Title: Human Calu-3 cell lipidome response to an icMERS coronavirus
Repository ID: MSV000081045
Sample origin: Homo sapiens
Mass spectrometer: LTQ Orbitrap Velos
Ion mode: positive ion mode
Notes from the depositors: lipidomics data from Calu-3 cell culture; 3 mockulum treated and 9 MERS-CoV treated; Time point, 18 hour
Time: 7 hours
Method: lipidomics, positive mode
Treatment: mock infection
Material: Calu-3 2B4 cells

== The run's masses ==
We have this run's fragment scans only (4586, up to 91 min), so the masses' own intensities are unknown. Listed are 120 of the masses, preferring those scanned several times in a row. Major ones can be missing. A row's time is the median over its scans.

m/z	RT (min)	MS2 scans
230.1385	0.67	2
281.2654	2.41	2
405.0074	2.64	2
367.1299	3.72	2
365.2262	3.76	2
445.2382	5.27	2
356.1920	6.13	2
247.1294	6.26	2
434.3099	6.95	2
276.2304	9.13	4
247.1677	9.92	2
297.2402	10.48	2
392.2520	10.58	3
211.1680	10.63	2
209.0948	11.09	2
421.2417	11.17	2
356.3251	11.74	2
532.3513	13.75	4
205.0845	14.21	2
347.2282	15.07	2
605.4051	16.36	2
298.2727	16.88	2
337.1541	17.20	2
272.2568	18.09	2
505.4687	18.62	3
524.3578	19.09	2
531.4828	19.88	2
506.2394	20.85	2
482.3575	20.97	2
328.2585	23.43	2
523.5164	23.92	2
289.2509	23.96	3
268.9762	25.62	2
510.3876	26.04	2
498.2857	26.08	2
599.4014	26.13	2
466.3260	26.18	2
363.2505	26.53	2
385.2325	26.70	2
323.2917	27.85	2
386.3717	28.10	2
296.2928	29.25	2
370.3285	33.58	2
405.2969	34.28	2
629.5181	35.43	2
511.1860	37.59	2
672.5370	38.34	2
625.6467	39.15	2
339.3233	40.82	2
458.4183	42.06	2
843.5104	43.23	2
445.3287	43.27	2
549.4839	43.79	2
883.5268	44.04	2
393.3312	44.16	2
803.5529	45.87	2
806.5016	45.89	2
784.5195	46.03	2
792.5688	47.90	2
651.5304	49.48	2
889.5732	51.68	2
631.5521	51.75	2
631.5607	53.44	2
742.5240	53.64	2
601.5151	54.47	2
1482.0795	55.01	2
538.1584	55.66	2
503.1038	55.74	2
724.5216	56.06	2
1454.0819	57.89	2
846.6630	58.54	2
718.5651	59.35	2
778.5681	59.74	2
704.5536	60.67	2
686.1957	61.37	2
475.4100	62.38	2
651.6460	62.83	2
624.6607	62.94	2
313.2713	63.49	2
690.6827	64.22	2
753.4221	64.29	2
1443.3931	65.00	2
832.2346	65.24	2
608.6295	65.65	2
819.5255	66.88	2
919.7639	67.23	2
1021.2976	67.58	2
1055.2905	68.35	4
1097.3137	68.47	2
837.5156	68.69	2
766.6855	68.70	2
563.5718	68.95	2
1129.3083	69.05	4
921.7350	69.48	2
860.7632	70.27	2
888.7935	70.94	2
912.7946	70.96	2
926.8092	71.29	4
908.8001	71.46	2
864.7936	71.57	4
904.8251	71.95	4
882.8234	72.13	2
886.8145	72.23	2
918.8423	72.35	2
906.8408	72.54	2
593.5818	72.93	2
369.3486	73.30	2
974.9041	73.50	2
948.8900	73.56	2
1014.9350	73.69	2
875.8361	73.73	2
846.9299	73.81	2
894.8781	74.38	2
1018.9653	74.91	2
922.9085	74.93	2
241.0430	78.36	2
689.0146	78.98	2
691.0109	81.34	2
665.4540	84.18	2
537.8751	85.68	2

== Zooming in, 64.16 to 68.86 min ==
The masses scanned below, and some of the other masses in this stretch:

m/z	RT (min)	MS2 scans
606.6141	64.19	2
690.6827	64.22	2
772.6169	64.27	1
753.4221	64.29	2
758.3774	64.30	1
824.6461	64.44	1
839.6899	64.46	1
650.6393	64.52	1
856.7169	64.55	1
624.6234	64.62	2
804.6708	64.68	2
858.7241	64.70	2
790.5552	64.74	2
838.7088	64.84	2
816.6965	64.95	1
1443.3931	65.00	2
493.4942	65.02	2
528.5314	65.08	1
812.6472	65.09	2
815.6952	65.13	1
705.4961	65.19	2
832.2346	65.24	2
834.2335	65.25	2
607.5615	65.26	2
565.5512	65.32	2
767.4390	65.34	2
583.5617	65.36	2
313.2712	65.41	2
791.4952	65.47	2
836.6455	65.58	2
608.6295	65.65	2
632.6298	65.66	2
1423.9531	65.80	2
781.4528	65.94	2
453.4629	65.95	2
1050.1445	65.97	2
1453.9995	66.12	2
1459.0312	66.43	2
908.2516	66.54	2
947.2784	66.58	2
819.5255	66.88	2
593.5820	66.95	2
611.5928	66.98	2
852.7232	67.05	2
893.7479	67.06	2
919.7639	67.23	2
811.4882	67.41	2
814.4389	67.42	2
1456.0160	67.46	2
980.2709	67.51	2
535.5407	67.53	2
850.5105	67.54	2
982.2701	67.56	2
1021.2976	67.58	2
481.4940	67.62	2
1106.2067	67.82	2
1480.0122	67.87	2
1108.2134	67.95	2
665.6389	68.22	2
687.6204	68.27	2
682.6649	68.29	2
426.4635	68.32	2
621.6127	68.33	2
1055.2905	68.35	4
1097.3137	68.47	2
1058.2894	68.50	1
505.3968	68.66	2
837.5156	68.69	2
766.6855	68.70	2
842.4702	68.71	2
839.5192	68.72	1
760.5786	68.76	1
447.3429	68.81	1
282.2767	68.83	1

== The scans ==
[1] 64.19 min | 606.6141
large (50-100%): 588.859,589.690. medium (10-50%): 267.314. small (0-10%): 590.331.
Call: Ion formula C40H80NO2+; adduct and structure open. This scan alone may not settle the call. Much of the strong signal is not assigned to this ion.

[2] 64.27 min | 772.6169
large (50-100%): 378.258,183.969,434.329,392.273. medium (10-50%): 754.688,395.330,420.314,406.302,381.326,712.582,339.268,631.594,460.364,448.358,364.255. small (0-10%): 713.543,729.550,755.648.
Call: Ion formula probably C44H87NO7P+. This scan alone may not settle the call.

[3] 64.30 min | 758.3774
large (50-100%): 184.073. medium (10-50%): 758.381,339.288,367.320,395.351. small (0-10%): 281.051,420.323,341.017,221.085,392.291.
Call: Formula C41H49F2N7O5 ([M+H]+), rings plus double bonds: 20. No structure assigned.
Peaks:
339.288 C21H39O3+
367.320 C23H43O3+
758.381 C41H50F2N7O5+ precursor

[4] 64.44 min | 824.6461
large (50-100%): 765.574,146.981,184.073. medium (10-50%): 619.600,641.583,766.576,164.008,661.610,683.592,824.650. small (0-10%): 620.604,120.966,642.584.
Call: Tentatively the lipid PC O-38:1 (C46H92NO7P, [M+Na]+).
Peaks:
146.981 C2H5NaO4P+
164.008 C2H8NNaO4P+
765.574 C43H83NaO7P+ (C3H9N lost)
824.650 C46H92NNaO7P+ precursor

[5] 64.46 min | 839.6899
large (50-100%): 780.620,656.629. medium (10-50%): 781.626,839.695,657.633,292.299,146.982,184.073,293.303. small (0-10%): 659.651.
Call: Ion C47H97N2NaO6P+, likely [M+Na]+ of C47H97N2O6P; structure open. Likely class: Sphingolipids.
Peaks:
146.982 C2H5NaO4P+
292.299 C20H38N+
780.620 C44H88NNaO6P+ (C3H9N lost)
839.695 C47H97N2NaO6P+ precursor

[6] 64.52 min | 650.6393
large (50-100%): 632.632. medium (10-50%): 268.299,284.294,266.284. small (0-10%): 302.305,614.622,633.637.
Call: Tentatively the lipid Cer 42:1;O2 (C42H83NO3, [M+H]+).
Peaks:
266.284 C18H36N+
268.299 C18H38N+
284.294 C18H38NO+
302.305 C18H40NO2+
614.622 C42H80NO+ (2 H2O lost)
632.632 C42H82NO2+ (H2O lost)

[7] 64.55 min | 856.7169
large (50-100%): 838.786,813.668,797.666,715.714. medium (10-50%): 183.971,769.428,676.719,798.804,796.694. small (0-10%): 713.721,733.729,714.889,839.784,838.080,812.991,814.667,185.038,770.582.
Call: Ion formula probably C50H98NO9+. This scan alone may not settle the call.

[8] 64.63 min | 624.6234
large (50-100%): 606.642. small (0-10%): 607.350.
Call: Ion formula C40H82NO3+; adduct and structure open. This scan alone may not settle the call. Much of the strong signal is not assigned to this ion.

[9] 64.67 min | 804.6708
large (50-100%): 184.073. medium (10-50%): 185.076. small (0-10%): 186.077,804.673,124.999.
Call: Ion formula probably C46H93NO7P+. The selected precursor is its M+2 isotope peak.

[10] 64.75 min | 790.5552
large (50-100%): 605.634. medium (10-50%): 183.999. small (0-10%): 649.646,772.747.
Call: Ion formula C42H81NO10P+; adduct and structure open. This scan alone may not settle the call. Much of the strong signal is not assigned to this ion.

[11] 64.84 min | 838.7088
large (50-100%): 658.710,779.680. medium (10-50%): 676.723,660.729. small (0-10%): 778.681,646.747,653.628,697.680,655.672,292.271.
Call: Ion formula C50H96NO8+; adduct and structure open. This scan alone may not settle the call.

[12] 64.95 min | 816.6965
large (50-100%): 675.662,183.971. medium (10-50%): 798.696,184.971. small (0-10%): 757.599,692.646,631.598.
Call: Tentatively the lipid SM 42:1;O2 (C47H95N2O6P, [M+H]+). The selected precursor is its M+1 isotope peak.

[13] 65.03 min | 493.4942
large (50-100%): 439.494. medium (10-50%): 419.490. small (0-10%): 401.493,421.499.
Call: Ion formula probably C33H65O2+. This scan alone may not settle the call. Much of the strong signal is not assigned to this ion.

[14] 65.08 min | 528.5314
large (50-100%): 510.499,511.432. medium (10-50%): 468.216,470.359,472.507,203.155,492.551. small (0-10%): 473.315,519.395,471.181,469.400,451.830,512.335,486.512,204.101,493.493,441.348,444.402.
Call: Ion formula probably C33H70NO3+. This scan alone may not settle the call.

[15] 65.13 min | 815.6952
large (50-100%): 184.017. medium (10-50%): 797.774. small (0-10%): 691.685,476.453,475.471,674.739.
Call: Ion formula probably C47H96N2O6P+.

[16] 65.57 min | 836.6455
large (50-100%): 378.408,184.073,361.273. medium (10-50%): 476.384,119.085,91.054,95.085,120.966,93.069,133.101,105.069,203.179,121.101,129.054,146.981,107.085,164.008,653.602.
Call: Ion formula C49H91NO7P+; adduct and structure open. Likely class: Glycerophospholipids.
Peaks:
91.054 C7H7+
93.069 C7H9+
95.085 C7H11+
105.069 C8H9+
107.085 C8H11+
119.085 C9H11+
121.101 C9H13+
129.054 C6H9O3+
133.101 C10H13+
184.073 C5H15NO4P+
203.179 C15H23+
361.273 C23H37O3+
378.408 C26H52N+
476.384 C26H55NO4P+
653.602 C48H77+

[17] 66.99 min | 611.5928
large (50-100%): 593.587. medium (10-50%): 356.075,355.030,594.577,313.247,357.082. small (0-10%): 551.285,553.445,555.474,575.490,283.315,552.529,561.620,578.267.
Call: Ion formula C39H79O4+; adduct and structure open. Likely class: Glycerolipids.
Peaks:
593.587 C39H77O3+ (H2O lost)

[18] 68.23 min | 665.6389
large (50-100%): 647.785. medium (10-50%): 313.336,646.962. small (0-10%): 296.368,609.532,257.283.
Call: Reads as inorganic or metal-containing ion.

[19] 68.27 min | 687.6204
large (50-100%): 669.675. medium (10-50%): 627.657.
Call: Ion formula probably C43H84NaO4+. Another ion of the same compound would help confirm this.

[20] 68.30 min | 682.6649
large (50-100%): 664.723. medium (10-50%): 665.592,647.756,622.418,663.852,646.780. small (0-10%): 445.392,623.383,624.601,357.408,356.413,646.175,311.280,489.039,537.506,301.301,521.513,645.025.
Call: Ion formula probably C43H88NO4+. This scan alone may not settle the call.

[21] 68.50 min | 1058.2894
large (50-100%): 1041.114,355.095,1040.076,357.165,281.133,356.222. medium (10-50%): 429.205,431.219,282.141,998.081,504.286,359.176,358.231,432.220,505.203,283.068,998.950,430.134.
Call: Reads as siloxane background ion. This scan alone may not settle the call.

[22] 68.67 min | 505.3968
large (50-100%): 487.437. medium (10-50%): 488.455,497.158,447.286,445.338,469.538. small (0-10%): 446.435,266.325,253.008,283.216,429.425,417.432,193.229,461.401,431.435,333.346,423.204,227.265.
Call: Ion formula probably C30H53N2O4+. This scan alone may not settle the call.

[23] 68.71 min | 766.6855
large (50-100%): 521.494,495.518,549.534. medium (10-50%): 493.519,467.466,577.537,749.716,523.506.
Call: Ion formula C47H92NO6+; adduct and structure open. This scan alone may not settle the call.

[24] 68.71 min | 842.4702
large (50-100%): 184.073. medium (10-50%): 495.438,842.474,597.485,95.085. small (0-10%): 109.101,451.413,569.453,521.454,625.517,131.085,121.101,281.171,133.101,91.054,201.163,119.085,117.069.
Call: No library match. Formula: undetermined. Small ions: 133.101 C10H13+, 131.085 C10H11+, 121.101 C9H13+, 119.085 C9H11+, 109.101 C8H13+, 95.085 C7H11+, 91.054 C7H7+.

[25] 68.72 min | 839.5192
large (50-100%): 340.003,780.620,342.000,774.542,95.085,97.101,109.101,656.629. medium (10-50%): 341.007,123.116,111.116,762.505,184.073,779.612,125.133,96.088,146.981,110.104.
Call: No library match. Formula: undetermined. Small ions: 125.133 C9H17+, 123.116 C9H15+, 111.116 C8H15+, 109.101 C8H13+, 97.101 C7H13+, 95.085 C7H11+.

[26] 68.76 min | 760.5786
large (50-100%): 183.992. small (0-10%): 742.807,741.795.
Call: Ion formula probably C42H83NO8P+. Likely class: Glycerophospholipids.
Peaks:
183.992 C7H5O4P+•

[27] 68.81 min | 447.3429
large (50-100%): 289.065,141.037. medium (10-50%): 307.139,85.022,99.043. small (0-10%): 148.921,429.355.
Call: Ion formula C28H47O4+; adduct and structure open. This scan alone may not settle the call. Much of the strong signal is not assigned to this ion.

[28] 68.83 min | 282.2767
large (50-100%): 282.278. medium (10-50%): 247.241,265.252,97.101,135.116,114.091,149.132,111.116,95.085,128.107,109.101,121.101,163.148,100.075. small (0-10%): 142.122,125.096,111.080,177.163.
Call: Tentatively the lipid FA 18:1 amide (C18H35NO, [M+H]+).
Peaks:
95.085 C7H11+ (C11H25NO lost)
97.101 C7H13+ (C11H23NO lost)
100.075 C5H10NO+ (C13H26 lost)
109.101 C8H13+ (C10H23NO lost)
111.080 C7H11O+ (C11H25N lost)
111.116 C8H15+ (C10H21NO lost)
114.091 C6H12NO+ (C12H24 lost)
121.101 C9H13+
125.096 C8H13O+ (C10H23N lost)
128.107 C7H14NO+ (C11H22 lost)
135.116 C10H15+
142.122 C8H16NO+ (C10H20 lost)
149.132 C11H17+
247.241 C18H31+ (H2O + NH3 lost)
265.252 C18H33O+ (NH3 lost)
282.278 C18H36NO+ precursor

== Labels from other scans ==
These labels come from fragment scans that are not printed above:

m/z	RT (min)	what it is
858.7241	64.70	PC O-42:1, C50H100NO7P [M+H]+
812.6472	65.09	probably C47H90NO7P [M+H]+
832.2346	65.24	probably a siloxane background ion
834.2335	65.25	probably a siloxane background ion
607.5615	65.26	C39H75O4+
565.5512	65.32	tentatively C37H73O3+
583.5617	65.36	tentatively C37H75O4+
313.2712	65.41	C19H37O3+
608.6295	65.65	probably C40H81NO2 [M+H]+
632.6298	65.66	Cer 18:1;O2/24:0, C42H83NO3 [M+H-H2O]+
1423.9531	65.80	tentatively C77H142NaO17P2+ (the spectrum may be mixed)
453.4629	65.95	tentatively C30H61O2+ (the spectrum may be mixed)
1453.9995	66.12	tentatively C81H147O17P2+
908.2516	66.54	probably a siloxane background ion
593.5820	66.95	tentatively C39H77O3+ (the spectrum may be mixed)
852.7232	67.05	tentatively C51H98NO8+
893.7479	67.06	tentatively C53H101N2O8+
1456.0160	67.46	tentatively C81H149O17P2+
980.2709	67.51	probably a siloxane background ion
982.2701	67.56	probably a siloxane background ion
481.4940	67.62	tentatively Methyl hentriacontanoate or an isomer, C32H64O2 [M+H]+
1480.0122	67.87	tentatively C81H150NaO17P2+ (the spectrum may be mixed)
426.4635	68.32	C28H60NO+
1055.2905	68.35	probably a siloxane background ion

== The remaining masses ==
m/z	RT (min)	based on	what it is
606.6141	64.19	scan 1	probably C40H80NO2+ (the spectrum may be mixed)
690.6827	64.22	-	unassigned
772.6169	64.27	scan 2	tentatively C44H87NO7P+
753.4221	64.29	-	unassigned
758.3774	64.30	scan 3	probably C41H49F2N7O5 [M+H]+
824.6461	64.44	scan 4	tentatively PC O-38:1, C46H92NO7P [M+Na]+
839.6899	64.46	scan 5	probably C47H97N2O6P [M+Na]+
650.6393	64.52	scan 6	tentatively Cer 42:1;O2, C42H83NO3 [M+H]+
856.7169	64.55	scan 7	tentatively C50H98NO9+
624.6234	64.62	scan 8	probably C40H82NO3+ (the spectrum may be mixed)
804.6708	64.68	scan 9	perhaps an isotope peak of C46H93NO7P+
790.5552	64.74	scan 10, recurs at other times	probably C42H81NO10P+ (the spectrum may be mixed) (perhaps background, or a peak's tail)
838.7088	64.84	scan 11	probably C50H96NO8+
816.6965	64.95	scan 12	perhaps an isotope peak of C47H96N2O6P+
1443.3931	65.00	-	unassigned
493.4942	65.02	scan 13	tentatively C33H65O2+ (the spectrum may be mixed)
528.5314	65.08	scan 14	tentatively C33H70NO3+
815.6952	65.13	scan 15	tentatively C47H96N2O6P+
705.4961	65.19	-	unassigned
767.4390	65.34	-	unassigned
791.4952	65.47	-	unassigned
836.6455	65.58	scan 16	C49H91NO7P+
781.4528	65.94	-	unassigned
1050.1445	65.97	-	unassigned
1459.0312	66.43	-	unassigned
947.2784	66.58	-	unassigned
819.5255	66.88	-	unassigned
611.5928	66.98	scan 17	C39H79O4+
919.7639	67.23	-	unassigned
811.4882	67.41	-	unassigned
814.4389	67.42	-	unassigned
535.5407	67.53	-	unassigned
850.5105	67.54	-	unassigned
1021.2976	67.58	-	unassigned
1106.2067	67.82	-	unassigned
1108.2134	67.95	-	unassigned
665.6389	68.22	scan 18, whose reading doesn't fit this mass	unassigned
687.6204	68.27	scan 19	tentatively C43H84NaO4+
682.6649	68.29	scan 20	tentatively C43H88NO4+
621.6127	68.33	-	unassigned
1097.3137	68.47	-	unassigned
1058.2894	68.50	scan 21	probably a siloxane background ion
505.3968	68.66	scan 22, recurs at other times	tentatively C30H53N2O4+ (perhaps background, or a peak's tail)
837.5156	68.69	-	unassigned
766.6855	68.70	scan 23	probably C47H92NO6+
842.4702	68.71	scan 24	unassigned
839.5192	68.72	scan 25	unassigned
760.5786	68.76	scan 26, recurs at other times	tentatively C42H83NO8P+ (perhaps background, or a peak's tail)
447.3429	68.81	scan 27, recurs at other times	probably C28H47O4+ (the spectrum may be mixed) (perhaps background, or a peak's tail)
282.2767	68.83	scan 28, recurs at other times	tentatively FA 18:1 amide, C18H35NO [M+H]+, usually a lab contaminant (perhaps background, or a peak's tail)